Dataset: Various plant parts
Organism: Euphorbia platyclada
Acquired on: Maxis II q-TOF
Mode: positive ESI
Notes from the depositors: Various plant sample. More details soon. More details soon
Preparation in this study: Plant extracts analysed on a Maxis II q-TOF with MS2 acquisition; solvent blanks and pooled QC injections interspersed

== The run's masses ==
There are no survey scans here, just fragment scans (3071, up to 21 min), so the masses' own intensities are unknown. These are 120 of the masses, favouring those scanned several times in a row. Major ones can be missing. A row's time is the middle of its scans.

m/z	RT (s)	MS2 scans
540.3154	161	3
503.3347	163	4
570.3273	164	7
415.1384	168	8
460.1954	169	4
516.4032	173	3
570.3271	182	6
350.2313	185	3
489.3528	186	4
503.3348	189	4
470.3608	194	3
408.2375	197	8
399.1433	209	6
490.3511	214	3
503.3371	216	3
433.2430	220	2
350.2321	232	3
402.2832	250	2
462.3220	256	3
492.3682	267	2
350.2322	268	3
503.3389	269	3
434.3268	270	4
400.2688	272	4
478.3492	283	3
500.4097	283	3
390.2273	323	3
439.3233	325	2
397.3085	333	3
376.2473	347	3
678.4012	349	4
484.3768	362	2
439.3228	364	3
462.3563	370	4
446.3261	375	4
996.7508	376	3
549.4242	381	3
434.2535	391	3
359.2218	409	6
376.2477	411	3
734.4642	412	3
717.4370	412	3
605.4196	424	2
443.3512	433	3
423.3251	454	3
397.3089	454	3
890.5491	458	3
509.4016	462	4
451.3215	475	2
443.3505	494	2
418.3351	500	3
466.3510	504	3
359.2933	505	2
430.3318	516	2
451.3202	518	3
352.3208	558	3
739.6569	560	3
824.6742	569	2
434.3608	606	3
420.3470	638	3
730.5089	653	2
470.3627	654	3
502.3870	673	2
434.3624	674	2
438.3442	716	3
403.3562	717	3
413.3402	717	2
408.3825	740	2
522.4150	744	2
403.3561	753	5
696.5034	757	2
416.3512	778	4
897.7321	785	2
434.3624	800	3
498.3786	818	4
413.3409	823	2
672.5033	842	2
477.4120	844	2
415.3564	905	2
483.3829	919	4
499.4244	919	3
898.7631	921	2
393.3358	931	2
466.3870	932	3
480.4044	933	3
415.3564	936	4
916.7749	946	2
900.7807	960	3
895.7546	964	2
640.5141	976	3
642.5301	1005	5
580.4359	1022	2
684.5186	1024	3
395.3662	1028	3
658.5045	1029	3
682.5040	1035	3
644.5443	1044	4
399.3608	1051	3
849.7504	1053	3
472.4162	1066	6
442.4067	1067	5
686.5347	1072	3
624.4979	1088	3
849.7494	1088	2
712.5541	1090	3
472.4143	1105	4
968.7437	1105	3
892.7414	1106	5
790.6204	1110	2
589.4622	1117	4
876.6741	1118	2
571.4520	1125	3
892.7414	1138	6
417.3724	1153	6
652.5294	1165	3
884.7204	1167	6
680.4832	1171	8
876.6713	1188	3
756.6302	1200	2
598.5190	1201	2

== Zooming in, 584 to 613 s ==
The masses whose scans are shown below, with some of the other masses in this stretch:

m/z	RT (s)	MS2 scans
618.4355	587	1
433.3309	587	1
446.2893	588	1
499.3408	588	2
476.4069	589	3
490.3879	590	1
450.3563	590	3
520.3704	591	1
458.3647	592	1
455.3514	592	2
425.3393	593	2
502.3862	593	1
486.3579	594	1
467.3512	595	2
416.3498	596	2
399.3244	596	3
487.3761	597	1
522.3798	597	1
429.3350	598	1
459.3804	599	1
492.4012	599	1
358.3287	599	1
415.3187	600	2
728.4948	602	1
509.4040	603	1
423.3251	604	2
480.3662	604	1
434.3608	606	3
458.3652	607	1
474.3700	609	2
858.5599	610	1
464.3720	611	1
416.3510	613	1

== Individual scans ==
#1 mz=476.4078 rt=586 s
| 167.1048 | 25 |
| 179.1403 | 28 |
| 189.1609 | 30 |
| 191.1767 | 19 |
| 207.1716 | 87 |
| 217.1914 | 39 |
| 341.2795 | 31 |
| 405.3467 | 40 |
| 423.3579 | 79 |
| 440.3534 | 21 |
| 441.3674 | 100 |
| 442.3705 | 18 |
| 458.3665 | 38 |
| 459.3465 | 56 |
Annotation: Likely formula C30H50O3 ([M+NH4]+, ion C30H54NO3+).
Peaks: 167.1048 C10H15O2+; 207.1716 C14H23O+; 405.3467 C30H45+; 423.3579 C30H47O+ (2 H2O + NH3 lost); 441.3674 C30H49O2+ (H2O + NH3 lost)

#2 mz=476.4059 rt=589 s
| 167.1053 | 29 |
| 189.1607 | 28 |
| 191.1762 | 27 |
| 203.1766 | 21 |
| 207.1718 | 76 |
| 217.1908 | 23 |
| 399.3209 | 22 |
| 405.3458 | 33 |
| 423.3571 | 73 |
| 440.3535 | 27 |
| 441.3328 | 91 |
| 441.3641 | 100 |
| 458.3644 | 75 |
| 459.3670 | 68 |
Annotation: Ion formula C30H54NO3+; adduct and structure open. A better scan would help confirm this.

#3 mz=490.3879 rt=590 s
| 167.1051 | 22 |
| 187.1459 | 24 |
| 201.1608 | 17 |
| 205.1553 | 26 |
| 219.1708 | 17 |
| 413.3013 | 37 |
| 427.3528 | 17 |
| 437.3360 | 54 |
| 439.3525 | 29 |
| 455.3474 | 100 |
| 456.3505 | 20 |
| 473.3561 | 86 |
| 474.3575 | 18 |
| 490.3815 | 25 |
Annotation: Likely formula C30H48O4 ([M+NH4]+, ion C30H52NO4+).
Peaks: 167.1051 C10H15O2+; 187.1459 C14H19+; 413.3013 C27H41O3+; 427.3528 C29H47O2+ (CH5NO2 lost); 437.3360 C30H45O2+ (2 H2O + NH3 lost); 455.3474 C30H47O3+ (H2O + NH3 lost); 473.3561 C30H49O4+ (NH3 lost)

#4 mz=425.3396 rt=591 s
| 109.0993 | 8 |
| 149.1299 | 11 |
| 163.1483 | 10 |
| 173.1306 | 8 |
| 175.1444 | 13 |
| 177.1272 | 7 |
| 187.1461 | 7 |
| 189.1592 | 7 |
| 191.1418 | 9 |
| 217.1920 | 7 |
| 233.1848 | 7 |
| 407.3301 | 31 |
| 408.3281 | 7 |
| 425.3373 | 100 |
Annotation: Ion formula C29H45O2+; adduct and structure open.
Peaks: 109.0993 C8H13+; 163.1483 C12H19+; 173.1306 C13H17+; 177.1272 C12H17O+; 187.1461 C14H19+; 191.1418 C13H19O+; 407.3301 C29H43O+ (H2O lost); 425.3373 C29H45O2+ precursor

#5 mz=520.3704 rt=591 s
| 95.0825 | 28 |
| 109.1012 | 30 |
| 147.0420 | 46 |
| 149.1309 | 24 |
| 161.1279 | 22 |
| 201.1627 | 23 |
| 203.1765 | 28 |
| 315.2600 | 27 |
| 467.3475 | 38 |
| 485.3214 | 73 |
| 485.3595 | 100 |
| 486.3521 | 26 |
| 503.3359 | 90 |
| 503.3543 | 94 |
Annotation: Best ion formula, uncertain: C31H51O6+. The selected precursor is its M+1 isotope peak.

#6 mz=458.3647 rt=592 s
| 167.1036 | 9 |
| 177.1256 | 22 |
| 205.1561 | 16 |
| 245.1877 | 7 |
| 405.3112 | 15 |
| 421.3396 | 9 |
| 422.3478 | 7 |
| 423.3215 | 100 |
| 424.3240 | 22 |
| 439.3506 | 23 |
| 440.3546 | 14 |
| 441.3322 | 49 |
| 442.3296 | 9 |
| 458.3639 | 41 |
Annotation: Likely formula C29H44O3 ([M+NH4]+, ion C29H48NO3+).
Peaks: 177.1256 C12H17O+; 205.1561 C14H21O+; 245.1877 C17H25O+; 405.3112 C29H41O+ (2 H2O + NH3 lost); 423.3215 C29H43O2+ (H2O + NH3 lost); 440.3546 C29H46NO2+ (H2O lost); 441.3322 C29H45O3+ (NH3 lost); 442.3296 C28H44NO3+ (CH4 lost); 458.3639 C29H48NO3+ precursor

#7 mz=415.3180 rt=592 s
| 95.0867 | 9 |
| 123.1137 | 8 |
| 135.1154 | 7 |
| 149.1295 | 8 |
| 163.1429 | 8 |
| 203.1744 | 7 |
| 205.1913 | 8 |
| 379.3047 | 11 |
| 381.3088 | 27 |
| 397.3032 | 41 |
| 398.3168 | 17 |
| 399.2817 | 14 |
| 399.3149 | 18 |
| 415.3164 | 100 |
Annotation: Best ion formula, uncertain: C27H43O3+.

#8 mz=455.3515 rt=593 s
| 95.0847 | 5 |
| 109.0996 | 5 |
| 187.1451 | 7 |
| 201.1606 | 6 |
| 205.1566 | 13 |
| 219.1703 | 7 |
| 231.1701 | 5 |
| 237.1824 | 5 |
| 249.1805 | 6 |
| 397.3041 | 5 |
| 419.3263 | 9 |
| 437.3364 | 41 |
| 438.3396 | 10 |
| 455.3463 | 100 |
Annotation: Likely formula C30H46O3 ([M+H]+, ion C30H47O3+).
Peaks: 95.0847 C7H11+; 109.0996 C8H13+; 205.1566 C14H21O+; 237.1824 C15H25O2+; 419.3263 C30H43O+ (2 H2O lost); 437.3364 C30H45O2+ (H2O lost); 455.3463 C30H47O3+ precursor

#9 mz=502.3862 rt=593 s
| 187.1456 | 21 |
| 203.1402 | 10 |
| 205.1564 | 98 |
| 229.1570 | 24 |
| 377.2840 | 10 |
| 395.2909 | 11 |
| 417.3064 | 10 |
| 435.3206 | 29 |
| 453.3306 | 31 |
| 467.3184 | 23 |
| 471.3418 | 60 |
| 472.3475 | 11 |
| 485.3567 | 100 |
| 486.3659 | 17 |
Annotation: Neutral losses: NH3 to 485.3567, CH5N to 471.3418.

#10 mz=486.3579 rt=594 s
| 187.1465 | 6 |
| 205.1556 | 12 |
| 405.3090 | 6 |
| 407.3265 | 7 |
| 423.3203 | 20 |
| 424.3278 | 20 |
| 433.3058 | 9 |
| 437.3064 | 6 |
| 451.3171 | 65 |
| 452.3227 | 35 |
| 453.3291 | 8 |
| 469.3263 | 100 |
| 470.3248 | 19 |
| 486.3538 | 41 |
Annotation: Likely formula C30H44O4 ([M+NH4]+, ion C30H48NO4+).
Peaks: 187.1465 C14H19+; 407.3265 C29H43O+ (CH5NO3 lost); 423.3203 C29H43O2+ (CH5NO2 lost); 433.3058 C30H41O2+ (2 H2O + NH3 lost); 437.3064 C29H41O3+; 451.3171 C30H43O3+ (H2O + NH3 lost); 469.3263 C30H45O4+ (NH3 lost); 470.3248 C29H44NO4+ (CH4 lost); 486.3538 C30H48NO4+ precursor

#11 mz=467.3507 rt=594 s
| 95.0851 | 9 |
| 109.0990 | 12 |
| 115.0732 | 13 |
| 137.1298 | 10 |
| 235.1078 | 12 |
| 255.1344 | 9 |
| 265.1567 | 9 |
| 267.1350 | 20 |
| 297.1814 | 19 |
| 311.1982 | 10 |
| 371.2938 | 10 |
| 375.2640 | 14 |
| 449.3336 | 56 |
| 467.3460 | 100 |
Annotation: Best ion formula, uncertain: C29H48NaO3+. Another ion of the same compound would help confirm this.
Peaks: 95.0851 C7H11+; 115.0732 C6H11O2+; 265.1567 C17H22NaO+; 267.1350 C16H20NaO2+; 297.1814 C18H26NaO2+; 311.1982 C19H28NaO2+; 449.3336 C29H46NaO2+ (H2O lost); 467.3460 C29H48NaO3+ precursor

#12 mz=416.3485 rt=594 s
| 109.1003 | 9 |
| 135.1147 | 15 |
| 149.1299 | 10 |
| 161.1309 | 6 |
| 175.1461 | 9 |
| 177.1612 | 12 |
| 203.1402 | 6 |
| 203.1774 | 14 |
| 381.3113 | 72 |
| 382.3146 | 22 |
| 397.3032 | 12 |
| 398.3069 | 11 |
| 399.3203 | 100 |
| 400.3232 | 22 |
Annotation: Likely formula C27H42O2 ([M+NH4]+, ion C27H46NO2+).
Peaks: 109.1003 C8H13+; 135.1147 C10H15+; 175.1461 C13H19+; 203.1402 C14H19O+; 381.3113 C27H41O+ (H2O + NH3 lost); 399.3203 C27H43O2+ (NH3 lost)

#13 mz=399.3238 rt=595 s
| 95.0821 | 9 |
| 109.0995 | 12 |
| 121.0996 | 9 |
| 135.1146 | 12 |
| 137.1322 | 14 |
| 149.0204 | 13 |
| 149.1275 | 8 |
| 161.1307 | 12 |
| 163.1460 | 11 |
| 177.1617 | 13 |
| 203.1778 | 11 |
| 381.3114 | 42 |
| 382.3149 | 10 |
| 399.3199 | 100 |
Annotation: Best ion formula, uncertain: C27H43O2+.
Peaks: 109.0995 C8H13+; 163.1460 C12H19+; 381.3114 C27H41O+ (H2O lost)

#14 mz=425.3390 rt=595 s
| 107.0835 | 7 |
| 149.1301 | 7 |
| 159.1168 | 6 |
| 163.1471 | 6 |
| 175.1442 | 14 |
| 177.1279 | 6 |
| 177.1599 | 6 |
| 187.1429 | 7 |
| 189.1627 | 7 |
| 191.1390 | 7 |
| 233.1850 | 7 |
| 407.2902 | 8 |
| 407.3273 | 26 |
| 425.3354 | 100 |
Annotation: Best ion formula, uncertain: C29H45O2+.

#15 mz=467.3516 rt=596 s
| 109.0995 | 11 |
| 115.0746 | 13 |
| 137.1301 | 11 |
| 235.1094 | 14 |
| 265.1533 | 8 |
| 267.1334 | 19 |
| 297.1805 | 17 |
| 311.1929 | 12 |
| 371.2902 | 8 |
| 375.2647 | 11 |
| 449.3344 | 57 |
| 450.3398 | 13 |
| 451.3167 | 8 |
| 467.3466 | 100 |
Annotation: Best ion formula, uncertain: C29H48NaO3+. Another ion of the same compound would help confirm this.
Peaks: 115.0746 C6H11O2+; 265.1533 C17H22NaO+; 267.1334 C16H20NaO2+; 297.1805 C18H26NaO2+; 449.3344 C29H46NaO2+ (H2O lost); 451.3167 C28H44NaO3+ (CH4 lost); 467.3466 C29H48NaO3+ precursor

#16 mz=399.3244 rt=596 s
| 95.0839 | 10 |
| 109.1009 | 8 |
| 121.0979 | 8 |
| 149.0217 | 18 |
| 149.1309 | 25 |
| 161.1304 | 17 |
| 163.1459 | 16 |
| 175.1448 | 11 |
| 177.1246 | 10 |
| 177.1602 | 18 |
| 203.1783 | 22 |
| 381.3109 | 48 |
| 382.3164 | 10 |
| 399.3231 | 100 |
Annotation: Likely formula C27H42O2 ([M+H]+, ion C27H43O2+).
Peaks: 95.0839 C7H11+; 109.1009 C8H13+; 163.1459 C12H19+; 381.3109 C27H41O+ (H2O lost); 399.3231 C27H43O2+ precursor

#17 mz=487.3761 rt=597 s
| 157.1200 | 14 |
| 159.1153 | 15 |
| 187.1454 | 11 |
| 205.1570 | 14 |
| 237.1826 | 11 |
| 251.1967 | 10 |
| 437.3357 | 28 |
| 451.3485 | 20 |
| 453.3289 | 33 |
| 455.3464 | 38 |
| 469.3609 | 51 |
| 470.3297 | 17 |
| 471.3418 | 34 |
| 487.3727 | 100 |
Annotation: Best ion formula, uncertain: C31H51O4+. A better scan would help confirm this.
Peaks: 159.1153 C12H15+; 205.1570 C14H21O+; 237.1826 C15H25O2+; 437.3357 C30H45O2+; 455.3464 C30H47O3+ (CH4O lost); 471.3418 C30H47O4+ (CH4 lost); 487.3727 C31H51O4+ precursor

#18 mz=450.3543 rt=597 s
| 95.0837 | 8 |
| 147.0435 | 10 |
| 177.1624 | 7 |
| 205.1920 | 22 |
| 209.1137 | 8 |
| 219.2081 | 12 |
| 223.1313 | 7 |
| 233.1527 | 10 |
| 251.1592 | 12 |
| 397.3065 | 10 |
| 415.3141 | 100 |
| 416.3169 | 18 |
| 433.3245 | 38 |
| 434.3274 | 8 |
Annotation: Likely formula C27H44O4 ([M+NH4]+, ion C27H48NO4+).

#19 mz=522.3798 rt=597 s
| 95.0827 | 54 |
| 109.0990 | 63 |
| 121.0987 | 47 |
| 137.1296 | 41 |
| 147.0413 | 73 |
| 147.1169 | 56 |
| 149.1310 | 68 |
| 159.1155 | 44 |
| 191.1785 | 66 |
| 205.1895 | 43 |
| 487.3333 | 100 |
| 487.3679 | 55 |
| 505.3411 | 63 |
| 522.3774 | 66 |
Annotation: Best ion formula, uncertain: C30H52NO6+.

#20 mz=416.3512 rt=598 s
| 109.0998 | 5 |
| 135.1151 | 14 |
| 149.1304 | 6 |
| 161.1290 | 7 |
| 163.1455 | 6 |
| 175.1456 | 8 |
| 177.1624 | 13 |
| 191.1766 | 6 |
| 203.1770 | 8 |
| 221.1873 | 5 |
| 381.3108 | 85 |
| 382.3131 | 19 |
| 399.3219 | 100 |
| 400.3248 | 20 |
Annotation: Likely formula C27H42O2 ([M+NH4]+, ion C27H46NO2+).
Peaks: 109.0998 C8H13+; 135.1151 C10H15+; 221.1873 C15H25O+; 381.3108 C27H41O+ (H2O + NH3 lost); 399.3219 C27H43O2+ (NH3 lost)

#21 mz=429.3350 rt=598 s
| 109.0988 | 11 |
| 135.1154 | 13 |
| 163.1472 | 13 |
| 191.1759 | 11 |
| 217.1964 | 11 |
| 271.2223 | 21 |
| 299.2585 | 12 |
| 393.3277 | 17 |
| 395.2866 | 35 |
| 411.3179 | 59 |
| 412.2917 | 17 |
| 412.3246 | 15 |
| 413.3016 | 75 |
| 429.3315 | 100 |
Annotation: Best ion formula, uncertain: C28H45O3+.

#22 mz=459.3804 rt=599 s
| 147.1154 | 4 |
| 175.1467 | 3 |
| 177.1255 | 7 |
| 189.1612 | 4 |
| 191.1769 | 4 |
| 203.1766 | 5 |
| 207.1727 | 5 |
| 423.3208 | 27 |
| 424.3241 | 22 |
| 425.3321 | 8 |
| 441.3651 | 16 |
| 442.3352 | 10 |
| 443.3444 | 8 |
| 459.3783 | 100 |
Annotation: Best ion formula, uncertain: C30H51O3+.

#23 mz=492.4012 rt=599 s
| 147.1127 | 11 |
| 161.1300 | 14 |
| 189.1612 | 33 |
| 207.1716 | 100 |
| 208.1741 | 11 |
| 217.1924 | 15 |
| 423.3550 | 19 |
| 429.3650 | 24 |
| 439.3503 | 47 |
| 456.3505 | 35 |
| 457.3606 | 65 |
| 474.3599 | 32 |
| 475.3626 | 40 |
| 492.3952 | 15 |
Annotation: Ion formula C30H54NO4+; adduct and structure open. A better scan would help confirm this.

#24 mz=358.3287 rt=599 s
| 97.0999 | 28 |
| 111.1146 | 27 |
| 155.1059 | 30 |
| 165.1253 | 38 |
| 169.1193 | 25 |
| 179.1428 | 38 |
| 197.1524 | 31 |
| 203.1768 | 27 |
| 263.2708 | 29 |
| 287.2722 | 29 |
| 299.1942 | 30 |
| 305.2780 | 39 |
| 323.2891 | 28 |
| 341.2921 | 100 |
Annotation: Neutral losses: H2O + NH3 to 323.2891. Small ions: 97.0999 C7H13+.

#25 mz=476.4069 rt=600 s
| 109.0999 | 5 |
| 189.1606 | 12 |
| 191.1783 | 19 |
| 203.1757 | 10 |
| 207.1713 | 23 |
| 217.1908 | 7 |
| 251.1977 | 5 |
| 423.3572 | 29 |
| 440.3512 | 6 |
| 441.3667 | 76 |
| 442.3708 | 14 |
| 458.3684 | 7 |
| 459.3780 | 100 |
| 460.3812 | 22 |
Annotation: Likely formula C30H50O3 ([M+NH4]+, ion C30H54NO3+).
Peaks: 109.0999 C8H13+; 251.1977 C16H27O2+; 423.3572 C30H47O+ (2 H2O + NH3 lost); 441.3667 C30H49O2+ (H2O + NH3 lost); 459.3780 C30H51O3+ (NH3 lost)

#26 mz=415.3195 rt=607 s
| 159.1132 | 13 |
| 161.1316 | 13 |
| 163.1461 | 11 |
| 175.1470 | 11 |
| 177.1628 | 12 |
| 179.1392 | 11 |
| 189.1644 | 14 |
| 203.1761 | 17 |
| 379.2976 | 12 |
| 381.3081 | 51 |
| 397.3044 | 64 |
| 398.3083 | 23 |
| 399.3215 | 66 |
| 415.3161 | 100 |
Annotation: Ion formula C27H43O3+; adduct and structure open.

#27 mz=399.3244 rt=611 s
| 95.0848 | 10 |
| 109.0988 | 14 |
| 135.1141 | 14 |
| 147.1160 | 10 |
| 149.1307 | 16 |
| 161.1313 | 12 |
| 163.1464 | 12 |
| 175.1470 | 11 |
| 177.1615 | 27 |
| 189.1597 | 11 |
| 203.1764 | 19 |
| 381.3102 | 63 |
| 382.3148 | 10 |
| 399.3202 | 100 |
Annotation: Likely formula C27H42O2 ([M+H]+, ion C27H43O2+).
Peaks: 95.0848 C7H11+; 147.1160 C11H15+; 163.1464 C12H19+; 175.1470 C13H19+; 381.3102 C27H41O+ (H2O lost); 399.3202 C27H43O2+ precursor

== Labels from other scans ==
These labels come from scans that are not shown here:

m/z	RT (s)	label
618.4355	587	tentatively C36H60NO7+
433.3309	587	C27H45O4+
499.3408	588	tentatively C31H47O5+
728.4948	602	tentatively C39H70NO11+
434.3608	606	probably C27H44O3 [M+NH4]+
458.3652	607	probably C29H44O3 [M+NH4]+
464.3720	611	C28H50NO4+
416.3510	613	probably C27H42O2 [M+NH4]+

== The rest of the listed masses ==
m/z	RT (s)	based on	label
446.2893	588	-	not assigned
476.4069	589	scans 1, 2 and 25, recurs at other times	probably C30H50O3 [M+NH4]+ (perhaps background, or a peak's tail)
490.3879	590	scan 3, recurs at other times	probably C30H48O4 [M+NH4]+ (perhaps background, or a peak's tail)
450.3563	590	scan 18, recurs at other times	probably C27H44O4 [M+NH4]+ (perhaps background, or a peak's tail)
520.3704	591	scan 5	perhaps an isotope peak of C31H51O6+
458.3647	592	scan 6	probably C29H44O3 [M+NH4]+
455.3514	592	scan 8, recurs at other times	probably C30H46O3 [M+H]+ (perhaps background, or a peak's tail)
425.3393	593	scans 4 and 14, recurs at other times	C29H45O2+ (perhaps background, or a peak's tail)
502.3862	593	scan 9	not assigned
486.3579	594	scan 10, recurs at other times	probably C30H44O4 [M+NH4]+ (perhaps background, or a peak's tail)
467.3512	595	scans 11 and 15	tentatively C29H48NaO3+
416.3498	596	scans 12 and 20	probably C27H42O2 [M+NH4]+
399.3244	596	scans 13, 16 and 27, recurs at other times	probably C27H42O2 [M+H]+ (perhaps background, or a peak's tail)
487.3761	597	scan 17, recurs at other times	tentatively C31H51O4+ (perhaps background, or a peak's tail)
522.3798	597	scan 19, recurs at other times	tentatively C30H52NO6+ (perhaps background, or a peak's tail)
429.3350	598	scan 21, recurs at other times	tentatively C28H45O3+ (perhaps background, or a peak's tail)
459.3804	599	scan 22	tentatively C30H51O3+
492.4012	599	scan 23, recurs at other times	probably C30H54NO4+ (perhaps background, or a peak's tail)
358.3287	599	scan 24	not assigned
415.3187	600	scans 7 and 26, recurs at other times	tentatively C27H43O3+ (perhaps background, or a peak's tail)
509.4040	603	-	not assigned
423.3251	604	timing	probably [M+H-H2O]+ of the molecule that gives 458.3652 (C29H44O3)
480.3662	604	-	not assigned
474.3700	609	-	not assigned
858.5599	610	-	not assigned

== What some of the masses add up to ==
- At 607 s, 2 masses probably come from one molecule, C29H44O3: 458.3652 [M+NH4]+ and 423.3251 [M+H-H2O]+.